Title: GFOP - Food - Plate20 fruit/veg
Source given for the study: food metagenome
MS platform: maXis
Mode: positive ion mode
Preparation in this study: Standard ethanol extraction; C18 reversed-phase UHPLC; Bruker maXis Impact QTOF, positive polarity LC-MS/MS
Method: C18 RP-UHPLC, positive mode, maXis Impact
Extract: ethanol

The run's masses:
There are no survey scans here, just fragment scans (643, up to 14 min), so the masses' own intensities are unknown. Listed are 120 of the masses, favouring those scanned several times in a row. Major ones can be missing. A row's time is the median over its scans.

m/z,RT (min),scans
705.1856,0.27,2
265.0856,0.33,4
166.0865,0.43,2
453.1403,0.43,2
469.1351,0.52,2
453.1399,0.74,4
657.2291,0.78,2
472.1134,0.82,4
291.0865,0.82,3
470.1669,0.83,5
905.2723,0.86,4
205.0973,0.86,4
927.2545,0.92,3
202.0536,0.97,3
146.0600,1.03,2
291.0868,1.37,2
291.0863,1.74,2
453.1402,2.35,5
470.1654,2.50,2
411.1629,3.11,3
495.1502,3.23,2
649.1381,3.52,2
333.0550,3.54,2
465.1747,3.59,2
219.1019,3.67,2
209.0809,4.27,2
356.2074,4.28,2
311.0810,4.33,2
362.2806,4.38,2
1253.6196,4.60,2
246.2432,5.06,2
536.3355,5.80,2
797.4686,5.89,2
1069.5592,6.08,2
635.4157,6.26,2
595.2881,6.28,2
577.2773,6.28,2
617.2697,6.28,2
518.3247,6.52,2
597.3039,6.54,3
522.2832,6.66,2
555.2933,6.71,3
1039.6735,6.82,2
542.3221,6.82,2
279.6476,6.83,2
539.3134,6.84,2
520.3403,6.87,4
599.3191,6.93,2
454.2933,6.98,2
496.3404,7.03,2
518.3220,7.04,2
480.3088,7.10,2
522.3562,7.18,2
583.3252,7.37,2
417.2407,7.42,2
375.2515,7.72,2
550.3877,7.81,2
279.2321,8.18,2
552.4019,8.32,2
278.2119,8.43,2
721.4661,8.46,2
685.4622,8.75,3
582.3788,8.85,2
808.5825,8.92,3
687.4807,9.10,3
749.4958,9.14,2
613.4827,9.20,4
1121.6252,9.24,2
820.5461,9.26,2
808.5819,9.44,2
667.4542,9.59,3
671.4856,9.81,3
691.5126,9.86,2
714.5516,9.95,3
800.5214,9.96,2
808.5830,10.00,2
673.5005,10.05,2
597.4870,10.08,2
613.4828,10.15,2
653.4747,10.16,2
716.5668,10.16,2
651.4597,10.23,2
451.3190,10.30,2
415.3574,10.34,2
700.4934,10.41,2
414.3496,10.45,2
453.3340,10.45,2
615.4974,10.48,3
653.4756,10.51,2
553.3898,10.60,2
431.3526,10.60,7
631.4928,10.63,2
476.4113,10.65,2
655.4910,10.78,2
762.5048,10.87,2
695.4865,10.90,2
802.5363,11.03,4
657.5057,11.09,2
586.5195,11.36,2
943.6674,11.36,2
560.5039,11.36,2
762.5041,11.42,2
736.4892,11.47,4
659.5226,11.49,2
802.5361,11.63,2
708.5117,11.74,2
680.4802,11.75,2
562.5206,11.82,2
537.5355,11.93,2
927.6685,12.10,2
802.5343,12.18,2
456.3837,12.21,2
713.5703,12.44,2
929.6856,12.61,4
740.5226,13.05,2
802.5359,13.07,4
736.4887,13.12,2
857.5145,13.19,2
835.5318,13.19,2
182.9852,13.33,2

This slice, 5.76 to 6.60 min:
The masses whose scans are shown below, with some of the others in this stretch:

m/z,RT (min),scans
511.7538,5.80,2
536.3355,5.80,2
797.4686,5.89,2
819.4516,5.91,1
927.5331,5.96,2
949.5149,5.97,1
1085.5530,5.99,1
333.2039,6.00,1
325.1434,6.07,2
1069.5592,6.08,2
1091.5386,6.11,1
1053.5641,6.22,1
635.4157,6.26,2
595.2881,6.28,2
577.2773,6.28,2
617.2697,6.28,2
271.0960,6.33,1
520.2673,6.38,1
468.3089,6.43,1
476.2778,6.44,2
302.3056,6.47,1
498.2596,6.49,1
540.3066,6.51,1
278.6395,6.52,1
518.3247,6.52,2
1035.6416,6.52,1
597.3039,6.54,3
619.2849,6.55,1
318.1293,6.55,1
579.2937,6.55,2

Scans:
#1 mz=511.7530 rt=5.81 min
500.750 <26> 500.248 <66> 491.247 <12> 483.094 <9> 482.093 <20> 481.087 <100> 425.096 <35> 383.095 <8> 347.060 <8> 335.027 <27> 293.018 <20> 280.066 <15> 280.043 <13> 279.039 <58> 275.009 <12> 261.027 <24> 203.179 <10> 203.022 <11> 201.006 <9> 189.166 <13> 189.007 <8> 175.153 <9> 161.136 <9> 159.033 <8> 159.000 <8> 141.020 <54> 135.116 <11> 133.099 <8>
No confident formula. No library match.

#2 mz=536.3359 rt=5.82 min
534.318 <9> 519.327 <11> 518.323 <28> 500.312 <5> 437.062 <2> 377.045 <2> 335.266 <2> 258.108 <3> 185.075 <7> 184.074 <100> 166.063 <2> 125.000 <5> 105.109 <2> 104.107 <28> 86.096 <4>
Likely formula C26H50NO8P ([M+H]+, ion C26H51NO8P+).
Peak assignments: 518.323 C26H49NO7P+ loss of H2O; 500.312 C26H47NO6P+ loss of 2 H2O; 184.074 C5H15NO4P+; 125.000 C2H6O4P+; 104.107 C5H14NO+; 86.096 C5H12N+

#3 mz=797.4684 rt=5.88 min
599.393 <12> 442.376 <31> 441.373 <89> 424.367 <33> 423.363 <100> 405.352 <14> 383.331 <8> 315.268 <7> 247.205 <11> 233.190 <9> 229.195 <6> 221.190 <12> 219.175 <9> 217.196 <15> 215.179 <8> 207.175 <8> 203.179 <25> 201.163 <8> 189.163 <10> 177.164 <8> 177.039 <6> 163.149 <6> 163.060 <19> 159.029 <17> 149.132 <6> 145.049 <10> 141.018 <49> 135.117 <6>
Tentatively Soyasaponin III, CC1(C)CC(O)C2(C)CCC3(C)C(=CCC4C5(C)CCC(OC6OC(C(=O)O)C(O)C(O)C6OC6OC(CO)C(O)C(O)C6O)C(C)(CO)C5CCC43C)C2C1 or a related isomer (C42H68O14, [M+H]+).
Peak assignments: 599.393 C36H55O7+; 441.373 C30H49O2+; 423.363 C30H47O+; 405.352 C30H45+; 383.331 C27H43O+; 315.268 C22H35O+; 247.205 C17H27O+; 233.190 C16H25O+; 229.195 C17H25+; 221.190 C15H25O+; 219.175 C15H23O+; 217.196 C16H25+; 215.179 C16H23+; 207.175 C14H23O+; 203.179 C15H23+; 201.163 C15H21+; 189.163 C14H21+; 177.164 C13H21+; 177.039 C6H9O6+; 163.149 C12H19+; 163.060 C6H11O5+; 159.029 C6H7O5+; 149.132 C11H17+; 145.049 C6H9O4+; 141.018 C6H5O4+; 135.117 C10H15+

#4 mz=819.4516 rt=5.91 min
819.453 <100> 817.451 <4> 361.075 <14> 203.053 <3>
Elutes with scan 3, and together they fit one molecule, C42H68O14, as [M+H]+ there and [M+Na]+ here. So this ion is probably C42H68NaO14+.
Peak assignments: 361.075 C12H18NaO11+; 203.053 C6H12NaO6+
Structure candidates for C42H68O14 [M+Na]+, most likely first: Soyasaponin III, CC1(C)CC(O)C2(C)CCC3(C)C(=CCC4C5(C)CCC(OC6OC(C(=O)O)C(O)C(O)C6OC6OC(CO)C(O)C(O)C6O)C(C)(CO)C5CCC43C)C2C1, p=0.47; CC1(C)CC2C3=CCC4C5(C)CCC(OC6OC(C(=O)O)C(O)C(O)C6OC6OC(CO)C(O)C(O)C6O)C(C)(CO)C5CCC4(C)C3(C)CCC2(C)CC1O, p=0.14; none of these, p=0.39

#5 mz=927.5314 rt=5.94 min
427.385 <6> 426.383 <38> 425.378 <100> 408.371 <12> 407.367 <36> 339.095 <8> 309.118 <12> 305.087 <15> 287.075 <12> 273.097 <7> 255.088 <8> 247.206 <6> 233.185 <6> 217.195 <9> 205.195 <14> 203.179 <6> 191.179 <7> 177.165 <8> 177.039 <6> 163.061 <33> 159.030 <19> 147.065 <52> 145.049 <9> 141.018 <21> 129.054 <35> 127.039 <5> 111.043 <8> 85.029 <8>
Likely formula C48H78O17 ([M+H]+, ion C48H79O17+). Class: Organooxygen compounds.
Peak assignments: 425.378 C30H49O+; 407.367 C30H47+; 309.118 C12H21O9+; 305.087 C12H17O9+; 287.075 C12H15O8+; 273.097 C12H17O7+; 247.206 C17H27O+; 217.195 C16H25+; 205.195 C15H25+; 203.179 C15H23+; 191.179 C14H23+; 177.039 C6H9O6+; 163.061 C6H11O5+; 147.065 C6H11O4+; 145.049 C6H9O4+; 141.018 C6H5O4+; 129.054 C6H9O3+; 127.039 C6H7O3+; 111.043 C6H7O2+; 85.029 C4H5O2+

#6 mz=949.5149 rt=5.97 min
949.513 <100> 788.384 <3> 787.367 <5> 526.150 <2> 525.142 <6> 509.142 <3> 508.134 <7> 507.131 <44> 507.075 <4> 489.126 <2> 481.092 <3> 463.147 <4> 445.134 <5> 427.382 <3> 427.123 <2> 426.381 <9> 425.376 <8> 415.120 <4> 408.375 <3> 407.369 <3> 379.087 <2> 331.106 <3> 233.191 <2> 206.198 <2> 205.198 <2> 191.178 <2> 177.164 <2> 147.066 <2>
Elutes with scan 5, and together they fit one molecule, C48H78O17, as [M+H]+ there and [M+Na]+ here. Likely CC1OC(OC2C(OC3C(OC4CCC5(C)C(CCC6(C)C5CC=C5C7CC(C)(C)CC(O)C7(C)CCC56C)C4(C)C)OC(C(=O)O)C(O)C3O)OC(CO)C(O)C2O)C(O)C(O)C1O or a close isomer (C48H78O17, [M+Na]+).
Peak assignments: 949.513 C48H78NaO17+ precursor; 525.142 C18H30NaO16+; 507.131 C18H28NaO15+; 445.134 C19H25O12+; 415.120 C16H24NaO11+; 379.087 C14H19O12+; 233.191 C16H25O+; 177.164 C13H21+; 147.066 C6H11O4+
Structure candidates for C48H78O17 [M+Na]+, most likely first: CC1OC(OC2C(OC3C(OC4CCC5(C)C(CCC6(C)C5CC=C5C7CC(C)(C)CC(O)C7(C)CCC56C)C4(C)C)OC(C(=O)O)C(O)C3O)OC(CO)C(O)C2O)C(O)C(O)C1O, p=0.14; none of these, p=0.86

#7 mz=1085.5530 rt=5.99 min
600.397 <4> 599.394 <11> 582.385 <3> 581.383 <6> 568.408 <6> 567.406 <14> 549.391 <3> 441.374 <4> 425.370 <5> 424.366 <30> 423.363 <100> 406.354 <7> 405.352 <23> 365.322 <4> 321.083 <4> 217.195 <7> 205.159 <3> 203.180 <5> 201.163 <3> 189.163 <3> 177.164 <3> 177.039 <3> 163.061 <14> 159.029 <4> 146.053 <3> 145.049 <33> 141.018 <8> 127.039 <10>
Likely CC1=C(O)C(=O)CC(OC2CC(C)(C)CC3C4=CCC5C6(C)CCC(OC7OC(C(=O)O)C(O)C(O)C7OC7OC(CO)C(O)C(O)C7OC7OC(CO)C(O)C(O)C7O)C(C)(CO)C6CCC5(C)C4(C)CCC23C)O1 or a close isomer (C54H84O22, [M+H]+).
Peak assignments: 599.394 C36H55O7+; 441.374 C30H49O2+; 423.363 C30H47O+; 405.352 C30H45+; 217.195 C16H25+; 203.180 C15H23+; 163.061 C6H11O5+; 159.029 C6H7O5+; 145.049 C6H9O4+; 141.018 C6H5O4+; 127.039 C6H7O3+

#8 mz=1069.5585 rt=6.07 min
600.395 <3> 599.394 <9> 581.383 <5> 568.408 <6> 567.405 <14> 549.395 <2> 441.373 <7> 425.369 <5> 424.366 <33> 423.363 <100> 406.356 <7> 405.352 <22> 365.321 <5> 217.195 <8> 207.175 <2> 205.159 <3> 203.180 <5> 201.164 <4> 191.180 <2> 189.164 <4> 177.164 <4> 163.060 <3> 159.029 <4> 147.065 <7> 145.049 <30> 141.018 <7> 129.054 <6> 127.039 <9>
Likely Soyasaponin bg, CC1=C(O)C(=O)CC(OC2CC(C)(C)CC3C4=CCC5C6(C)CCC(OC7OC(C(=O)O)C(O)C(O)C7OC7OC(CO)C(O)C(O)C7OC7OC(C)C(O)C(O)C7O)C(C)(CO)C6CCC5(C)C4(C)CCC23C)O1 or a close isomer (C54H84O21, [M+H]+).
Peak assignments: 599.394 C36H55O7+; 441.373 C30H49O2+; 423.363 C30H47O+; 405.352 C30H45+; 365.321 C27H41+; 217.195 C16H25+; 203.180 C15H23+; 201.164 C15H21+; 159.029 C6H7O5+; 147.065 C6H11O4+; 145.049 C6H9O4+; 141.018 C6H5O4+; 129.054 C6H9O3+; 127.039 C6H7O3+

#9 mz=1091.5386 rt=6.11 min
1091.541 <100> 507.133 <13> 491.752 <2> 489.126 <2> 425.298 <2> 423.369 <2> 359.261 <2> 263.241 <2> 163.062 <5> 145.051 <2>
Appears at about the same time as scan 8, and together they fit one molecule, C54H84O21, as [M+H]+ there and [M+Na]+ here. So this ion is probably C54H84NaO21+.

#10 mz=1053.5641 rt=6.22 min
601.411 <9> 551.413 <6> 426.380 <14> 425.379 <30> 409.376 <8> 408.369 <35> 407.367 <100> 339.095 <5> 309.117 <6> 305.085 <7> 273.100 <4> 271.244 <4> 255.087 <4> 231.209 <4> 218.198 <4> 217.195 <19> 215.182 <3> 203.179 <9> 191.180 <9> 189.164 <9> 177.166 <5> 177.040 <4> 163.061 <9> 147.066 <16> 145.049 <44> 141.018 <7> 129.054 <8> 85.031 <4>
Tentatively CC1OC(OC2C(OC3C(OC4CCC5(C)C(CCC6(C)C5CC=C5C7CC(C)(C)CC(O)C7(C)CCC56C)C4(C)C)OC(C(=O)O)C(O)C3O)OC(CO)C(O)C2OC2OC(CO)C(O)C(O)C2O)C(O)C(O)C1O or a related isomer (C54H88O22, [M+H-2H2O]+).
Peak assignments: 601.411 C36H57O7+; 425.379 C30H49O+; 407.367 C30H47+; 309.117 C12H21O9+; 217.195 C16H25+; 203.179 C15H23+; 191.180 C14H23+; 189.164 C14H21+; 177.040 C6H9O6+; 147.066 C6H11O4+; 145.049 C6H9O4+; 141.018 C6H5O4+; 129.054 C6H9O3+
Structure candidates for C54H88O22 [M+H-2H2O]+, most likely first: CC1OC(OC2C(OC3C(OC4CCC5(C)C(CCC6(C)C5CC=C5C7CC(C)(C)CC(O)C7(C)CCC56C)C4(C)C)OC(C(=O)O)C(O)C3O)OC(CO)C(O)C2OC2OC(CO)C(O)C(O)C2O)C(O)C(O)C1O, p=0.08; CC1OC(OC2C(OC3C(OC4CCC5(C)C(CCC6(C)C5CC=C5C7CC(C)(C)CC(OC8OC(CO)C(O)C(O)C8O)C7(C)CCC56C)C4(C)C)OC(C(=O)O)C(O)C3O)OC(CO)C(O)C2O)C(O)C(O)C1O, p=0.05; none of these, p=0.87

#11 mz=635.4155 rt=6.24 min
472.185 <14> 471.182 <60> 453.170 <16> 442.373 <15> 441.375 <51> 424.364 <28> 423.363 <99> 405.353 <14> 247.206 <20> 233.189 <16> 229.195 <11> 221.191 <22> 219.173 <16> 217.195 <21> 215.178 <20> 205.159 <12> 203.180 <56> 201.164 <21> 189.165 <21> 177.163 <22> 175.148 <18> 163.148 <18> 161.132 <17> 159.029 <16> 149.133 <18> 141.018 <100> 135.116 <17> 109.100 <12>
Likely formula C36H58O9 ([M+H]+, ion C36H59O9+).
Peak assignments: 423.363 C30H47O+; 247.206 C17H27O+; 229.195 C17H25+; 221.191 C15H25O+; 217.195 C16H25+; 205.159 C14H21O+; 201.164 C15H21+; 177.163 C13H21+; 175.148 C13H19+; 163.148 C12H19+; 161.132 C12H17+; 159.029 C6H7O5+; 149.133 C11H17+; 141.018 C6H5O4+; 135.116 C10H15+; 109.100 C8H13+
Structure candidates for C36H58O9 [M+H]+, most likely first: soyasapogenol B 3-O-beta-glucuronide, CC1(C)CC(O)C2(C)CCC3(C)C(=CCC4C5(C)CCC(OC6OC(C(=O)O)C(O)C(O)C6O)C(C)(CO)C5CCC43C)C2C1, p=0.16; none of these, p=0.84

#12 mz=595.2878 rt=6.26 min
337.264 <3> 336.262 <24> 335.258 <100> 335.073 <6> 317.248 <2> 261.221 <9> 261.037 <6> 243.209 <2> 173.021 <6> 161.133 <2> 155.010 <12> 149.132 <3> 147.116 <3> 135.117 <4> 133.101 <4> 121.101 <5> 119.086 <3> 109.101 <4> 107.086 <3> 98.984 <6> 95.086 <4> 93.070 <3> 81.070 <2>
Likely the lipid LPI 18:3 (C27H47O12P, [M+H]+).
Peak assignments: 335.258 C21H35O3+; 335.073 C9H20O11P+; 261.221 C18H29O+; 261.037 C6H14O9P+; 173.021 C3H10O6P+; 155.010 C3H8O5P+; 135.117 C10H15+; 121.101 C9H13+; 98.984 H4O4P+

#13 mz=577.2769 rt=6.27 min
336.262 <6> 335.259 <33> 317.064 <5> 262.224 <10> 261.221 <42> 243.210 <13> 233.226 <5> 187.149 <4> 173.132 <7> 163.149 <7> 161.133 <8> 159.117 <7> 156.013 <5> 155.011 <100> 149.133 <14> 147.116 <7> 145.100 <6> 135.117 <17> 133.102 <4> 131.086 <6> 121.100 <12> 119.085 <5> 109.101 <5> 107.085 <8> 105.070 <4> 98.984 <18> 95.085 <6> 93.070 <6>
Comes out with scan 12, and together they fit one molecule, C27H47O12P, as [M+H]+ there and [M+H-H2O]+ here. That would make the ion C27H46O11P+.
Peak assignments: 335.259 C21H35O3+; 317.064 C9H18O10P+; 261.221 C18H29O+; 243.210 C18H27+; 233.226 C17H29+; 187.149 C14H19+; 173.132 C13H17+; 163.149 C12H19+; 161.133 C12H17+; 159.117 C12H15+; 155.011 C3H8O5P+; 149.133 C11H17+; 147.116 C11H15+; 135.117 C10H15+; 133.102 C10H13+; 131.086 C10H11+; 121.100 C9H13+; 119.085 C9H11+; 109.101 C8H13+; 107.085 C8H11+; 105.070 C8H9+; 98.984 H4O4P+; 95.085 C7H11+; 93.070 C7H9+

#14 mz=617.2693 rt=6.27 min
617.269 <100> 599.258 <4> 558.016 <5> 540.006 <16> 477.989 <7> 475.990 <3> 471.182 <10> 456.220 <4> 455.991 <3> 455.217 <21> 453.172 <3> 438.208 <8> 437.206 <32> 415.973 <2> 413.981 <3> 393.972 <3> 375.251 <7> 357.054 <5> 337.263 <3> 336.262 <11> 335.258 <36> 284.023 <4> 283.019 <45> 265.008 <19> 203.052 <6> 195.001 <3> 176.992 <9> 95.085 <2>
Appears at about the same time as scan 12, and the two masses fit one molecule, C27H47O12P, as [M+H]+ there and [M+Na]+ here. The ion is then C27H47NaO12P+.
Peak assignments: 617.269 C27H47NaO12P+ precursor; 599.258 C27H45NaO11P+ loss of H2O; 455.217 C21H37NaO7P+; 437.206 C21H35NaO6P+; 375.251 C21H36NaO4+; 357.054 C9H19NaO11P+; 335.258 C21H35O3+; 283.019 C6H13NaO9P+; 265.008 C6H11NaO8P+; 203.052 C6H12NaO6+; 176.992 C3H7NaO5P+; 95.085 C7H11+

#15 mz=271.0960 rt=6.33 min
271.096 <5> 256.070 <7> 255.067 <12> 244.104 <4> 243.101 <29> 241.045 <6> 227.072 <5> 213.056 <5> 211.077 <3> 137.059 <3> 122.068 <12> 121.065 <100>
Precursor loses CO to 243.101. Formula candidates: C16H15O4+ 0.51. Top candidate: [M+H]+ of C16H14O4. Under C16H15O4+: assigned product ions: 243.101 C15H15O3+, 121.065 C8H9O+. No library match.

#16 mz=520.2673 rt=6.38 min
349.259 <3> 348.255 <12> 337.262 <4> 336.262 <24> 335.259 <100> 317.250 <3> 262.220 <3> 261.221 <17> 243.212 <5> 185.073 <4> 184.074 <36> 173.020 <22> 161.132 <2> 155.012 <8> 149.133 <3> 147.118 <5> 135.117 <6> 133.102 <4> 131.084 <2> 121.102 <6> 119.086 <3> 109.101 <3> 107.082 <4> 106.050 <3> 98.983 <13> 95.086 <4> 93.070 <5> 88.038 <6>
Likely the lipid LPS 18:3 (C24H42NO9P, [M+H]+).
Peak assignments: 335.259 C21H35O3+; 261.221 C18H29O+; 184.074 C5H15NO4P+; 173.020 C3H10O6P+; 135.117 C10H15+; 133.102 C10H13+; 121.102 C9H13+; 98.983 H4O4P+; 95.086 C7H11+; 93.070 C7H9+

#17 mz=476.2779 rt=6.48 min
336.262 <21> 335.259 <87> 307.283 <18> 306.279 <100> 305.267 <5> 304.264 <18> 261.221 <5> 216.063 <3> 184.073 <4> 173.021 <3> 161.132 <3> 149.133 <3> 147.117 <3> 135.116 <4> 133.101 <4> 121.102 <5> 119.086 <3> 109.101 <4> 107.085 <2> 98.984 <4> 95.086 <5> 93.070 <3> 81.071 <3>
Fragments are those of a lysophosphatidylethanolamine. Mass fits LPE 18:3, C23H42NO7P, as [M+H]+.
Peak assignments: 335.259 C21H35O3+; 306.279 C20H36NO+; 304.264 C20H34NO+; 261.221 C18H29O+; 133.101 C10H13+; 121.102 C9H13+; 95.086 C7H11+

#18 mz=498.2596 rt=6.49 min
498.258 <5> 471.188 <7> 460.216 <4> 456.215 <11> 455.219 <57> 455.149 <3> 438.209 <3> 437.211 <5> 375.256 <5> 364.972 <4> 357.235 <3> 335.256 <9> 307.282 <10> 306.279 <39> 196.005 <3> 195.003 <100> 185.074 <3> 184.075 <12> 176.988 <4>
Comes out with scan 17, and together they fit one molecule, C23H42NO7P, as [M+H]+ there and [M+Na]+ here. Tentatively the lipid LPE 18:3 (C23H42NO7P, [M+Na]+).
Peak assignments: 498.258 C23H42NNaO7P+ precursor; 335.256 C19H36NaO3+; 306.279 C20H36NO+; 195.003 C3H9NaO6P+; 184.075 C12H10NO+

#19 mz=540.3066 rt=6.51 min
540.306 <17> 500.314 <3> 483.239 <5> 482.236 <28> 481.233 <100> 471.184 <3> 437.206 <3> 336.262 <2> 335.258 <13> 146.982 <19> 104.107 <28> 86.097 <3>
Likely formula C26H48NO7P ([M+Na]+, ion C26H48NNaO7P+).
Peak assignments: 481.233 C23H39NaO7P+ loss of C3H9N; 335.258 C21H35O3+; 146.982 C2H5NaO4P+; 104.107 C5H14NO+

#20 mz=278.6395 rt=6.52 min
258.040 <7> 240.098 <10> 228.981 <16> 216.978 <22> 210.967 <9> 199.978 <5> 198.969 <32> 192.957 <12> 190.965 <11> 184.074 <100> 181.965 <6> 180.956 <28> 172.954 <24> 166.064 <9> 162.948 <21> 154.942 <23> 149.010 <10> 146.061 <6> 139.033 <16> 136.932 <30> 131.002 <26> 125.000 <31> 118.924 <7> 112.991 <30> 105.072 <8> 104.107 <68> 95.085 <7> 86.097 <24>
No confident formula. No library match.

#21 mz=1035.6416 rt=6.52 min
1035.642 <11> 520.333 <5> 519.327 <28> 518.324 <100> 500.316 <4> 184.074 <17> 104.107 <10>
Elutes with scan 19, and together they fit one molecule, C26H48NO7P, as [M+Na]+ there and [2M+H]+ here. Likely the lipid LPC 18:3 (C26H48NO7P, [2M+H]+). This ion alone may not settle the call.
Peak assignments: 1035.642 C52H97N2O14P2+ precursor; 518.324 C26H49NO7P+; 184.074 C5H15NO4P+; 104.107 C5H14NO+

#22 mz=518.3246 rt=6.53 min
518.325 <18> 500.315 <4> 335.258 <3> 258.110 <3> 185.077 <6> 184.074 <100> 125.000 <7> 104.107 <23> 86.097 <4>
Elutes with scan 21, and the two masses fit one molecule, C26H48NO7P, as [2M+H]+ there and [M+H]+ here. Level 3: LPC 18:3 | C26H48NO7P | [M+H]+.
Peak assignments: 518.325 C26H49NO7P+ precursor; 184.074 C5H15NO4P+; 125.000 C2H6O4P+; 104.107 C5H14NO+; 86.097 C5H12N+

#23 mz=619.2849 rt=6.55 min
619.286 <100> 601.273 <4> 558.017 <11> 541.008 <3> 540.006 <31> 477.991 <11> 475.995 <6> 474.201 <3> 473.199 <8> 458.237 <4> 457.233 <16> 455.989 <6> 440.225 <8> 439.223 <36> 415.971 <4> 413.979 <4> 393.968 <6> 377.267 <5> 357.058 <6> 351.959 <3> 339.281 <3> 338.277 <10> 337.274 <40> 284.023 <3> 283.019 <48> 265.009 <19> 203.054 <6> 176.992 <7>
Likely the lipid LPI 18:2 (C27H49O12P, [M+Na]+).
Peak assignments: 619.286 C27H49NaO12P+ precursor; 601.273 C27H47NaO11P+ loss of H2O; 457.233 C21H39NaO7P+; 439.223 C21H37NaO6P+; 357.058 C11H18O11P+; 337.274 C21H37O3+; 283.019 C6H13NaO9P+; 265.009 C6H11NaO8P+; 176.992 C3H7NaO5P+

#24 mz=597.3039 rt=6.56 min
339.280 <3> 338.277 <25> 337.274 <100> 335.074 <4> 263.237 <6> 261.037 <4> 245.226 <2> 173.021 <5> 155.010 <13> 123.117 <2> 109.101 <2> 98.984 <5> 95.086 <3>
Appears at about the same time as scan 23, and together they fit one molecule, C27H49O12P, as [M+Na]+ there and [M+H]+ here. Tentatively the lipid LPI 18:2 (C27H49O12P, [M+H]+).
Peak assignments: 337.274 C21H37O3+; 263.237 C18H31O+; 261.037 C6H14O9P+; 173.021 C3H10O6P+; 155.010 C3H8O5P+; 98.984 H4O4P+

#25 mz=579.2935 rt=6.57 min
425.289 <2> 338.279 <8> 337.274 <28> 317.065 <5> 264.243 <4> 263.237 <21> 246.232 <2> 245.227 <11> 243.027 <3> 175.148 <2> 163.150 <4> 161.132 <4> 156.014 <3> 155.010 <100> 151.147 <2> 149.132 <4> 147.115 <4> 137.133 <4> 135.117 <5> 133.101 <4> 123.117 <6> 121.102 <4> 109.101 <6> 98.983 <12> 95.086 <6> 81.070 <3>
Tentative composition C27H48O11P+.
Peak assignments: 337.274 C21H37O3+; 317.065 C16H13O7+; 263.237 C18H31O+; 245.227 C18H29+; 161.132 C12H17+; 155.010 C3H8O5P+; 137.133 C10H17+; 135.117 C10H15+; 123.117 C9H15+; 121.102 C9H13+; 109.101 C8H13+; 98.983 H4O4P+; 95.086 C7H11+

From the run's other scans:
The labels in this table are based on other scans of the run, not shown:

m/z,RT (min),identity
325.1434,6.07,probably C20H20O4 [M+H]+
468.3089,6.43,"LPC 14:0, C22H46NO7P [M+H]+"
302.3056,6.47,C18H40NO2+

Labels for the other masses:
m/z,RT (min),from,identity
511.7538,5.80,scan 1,unlabelled
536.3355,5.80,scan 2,probably C26H50NO8P [M+H]+
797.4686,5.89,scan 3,"tentatively Soyasaponin III or an isomer, C42H68O14 [M+H]+"
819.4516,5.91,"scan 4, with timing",probably [M+Na]+ of the molecule that gives 797.4686 (tentatively Soyasaponin III or an isomer)
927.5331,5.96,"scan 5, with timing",probably [M+H]+ of the molecule that gives 949.5149 (C48H78O17)
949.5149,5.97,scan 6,"likely CC1OC(OC2C(OC3C(OC4CCC5(C)C(CCC6(C)C5CC=C5C7CC(C)(C)CC(O)C7(C)CCC56C)C4(C)C)OC(C(=O)O)C(O)C3O)OC(CO)C(O)C2O)C(O)C(O)C1O or an isomer, C48H78O17 [M+Na]+"
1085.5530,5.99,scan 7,"likely CC1=C(O)C(=O)CC(OC2CC(C)(C)CC3C4=CCC5C6(C)CCC(OC7OC(C(=O)O)C(O)C(O)C7OC7OC(CO)C(O)C(O)C7OC7OC(CO)C(O)C(O)C7O)C(C)(CO)C6CCC5(C)C4(C)CCC23C)O1 or an isomer, C54H84O22 [M+H]+"
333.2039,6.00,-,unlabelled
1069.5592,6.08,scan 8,"likely Soyasaponin bg or an isomer, C54H84O21 [M+H]+"
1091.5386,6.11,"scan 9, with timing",probably [M+Na]+ of the molecule that gives 1069.5592 (likely Soyasaponin bg or an isomer)
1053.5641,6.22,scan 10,"tentatively CC1OC(OC2C(OC3C(OC4CCC5(C)C(CCC6(C)C5CC=C5C7CC(C)(C)CC(O)C7(C)CCC56C)C4(C)C)OC(C(=O)O)C(O)C3O)OC(CO)C(O)C2OC2OC(CO)C(O)C(O)C2O)C(O)C(O)C1O or an isomer, C54H88O22 [M+H-2H2O]+"
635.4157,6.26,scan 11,probably C36H58O9 [M+H]+
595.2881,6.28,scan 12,"likely LPI 18:3, C27H47O12P [M+H]+"
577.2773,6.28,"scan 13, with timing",probably [M+H-H2O]+ of the molecule that gives 595.2881 (likely LPI 18:3)
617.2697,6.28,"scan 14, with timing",probably [M+Na]+ of the molecule that gives 595.2881 (likely LPI 18:3)
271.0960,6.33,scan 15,unlabelled
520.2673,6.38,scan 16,"likely LPS 18:3, C24H42NO9P [M+H]+"
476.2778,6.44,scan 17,"LPE 18:3, C23H42NO7P [M+H]+"
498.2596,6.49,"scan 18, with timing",probably [M+Na]+ of the molecule that gives 476.2778 (LPE 18:3)
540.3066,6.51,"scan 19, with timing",probably [M+Na]+ of the molecule that gives 518.3247 (LPC 18:3)
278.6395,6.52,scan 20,unlabelled
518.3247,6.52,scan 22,"LPC 18:3, C26H48NO7P [M+H]+"
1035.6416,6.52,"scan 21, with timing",probably [2M+H]+ of the molecule that gives 518.3247 (LPC 18:3)
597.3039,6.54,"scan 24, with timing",probably [M+H]+ of the molecule that gives 619.2849 (likely LPI 18:2)
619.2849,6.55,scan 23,"likely LPI 18:2, C27H49O12P [M+Na]+"
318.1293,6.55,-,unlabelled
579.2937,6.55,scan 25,tentatively C27H48O11P+

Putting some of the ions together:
- At 5.89 min, 2 masses probably come from one molecule, tentatively Soyasaponin III or an isomer (C42H68O14): 797.4686 [M+H]+ and 819.4516 [M+Na]+.
- At 5.97 min, 2 masses probably come from one molecule, likely CC1OC(OC2C(OC3C(OC4CCC5(C)C(CCC6(C)C5CC=C5C7CC(C)(C)CC(O)C7(C)CCC56C)C4(C)C)OC(C(=O)O)C(O)C3O)OC(CO)C(O)C2O)C(O)C(O)C1O or an isomer (C48H78O17): 949.5149 [M+Na]+ and 927.5331 [M+H]+.
- At 6.08 min, 2 masses probably come from one molecule, likely Soyasaponin bg or an isomer (C54H84O21): 1069.5592 [M+H]+ and 1091.5386 [M+Na]+.
- At 6.28 min, 3 masses probably come from one molecule, likely LPI 18:3 (C27H47O12P): 595.2881 [M+H]+, 617.2697 [M+Na]+ and 577.2773 [M+H-H2O]+.
- At 6.44 min, 2 masses probably come from one molecule, LPE 18:3 (C23H42NO7P): 476.2778 [M+H]+ and 498.2596 [M+Na]+.
- At 6.52 min, 3 masses probably come from one molecule, LPC 18:3 (C26H48NO7P): 518.3247 [M+H]+, 540.3066 [M+Na]+ and 1035.6416 [2M+H]+.
- At 6.55 min, 2 masses probably come from one molecule, likely LPI 18:2 (C27H49O12P): 619.2849 [M+Na]+ and 597.3039 [M+H]+.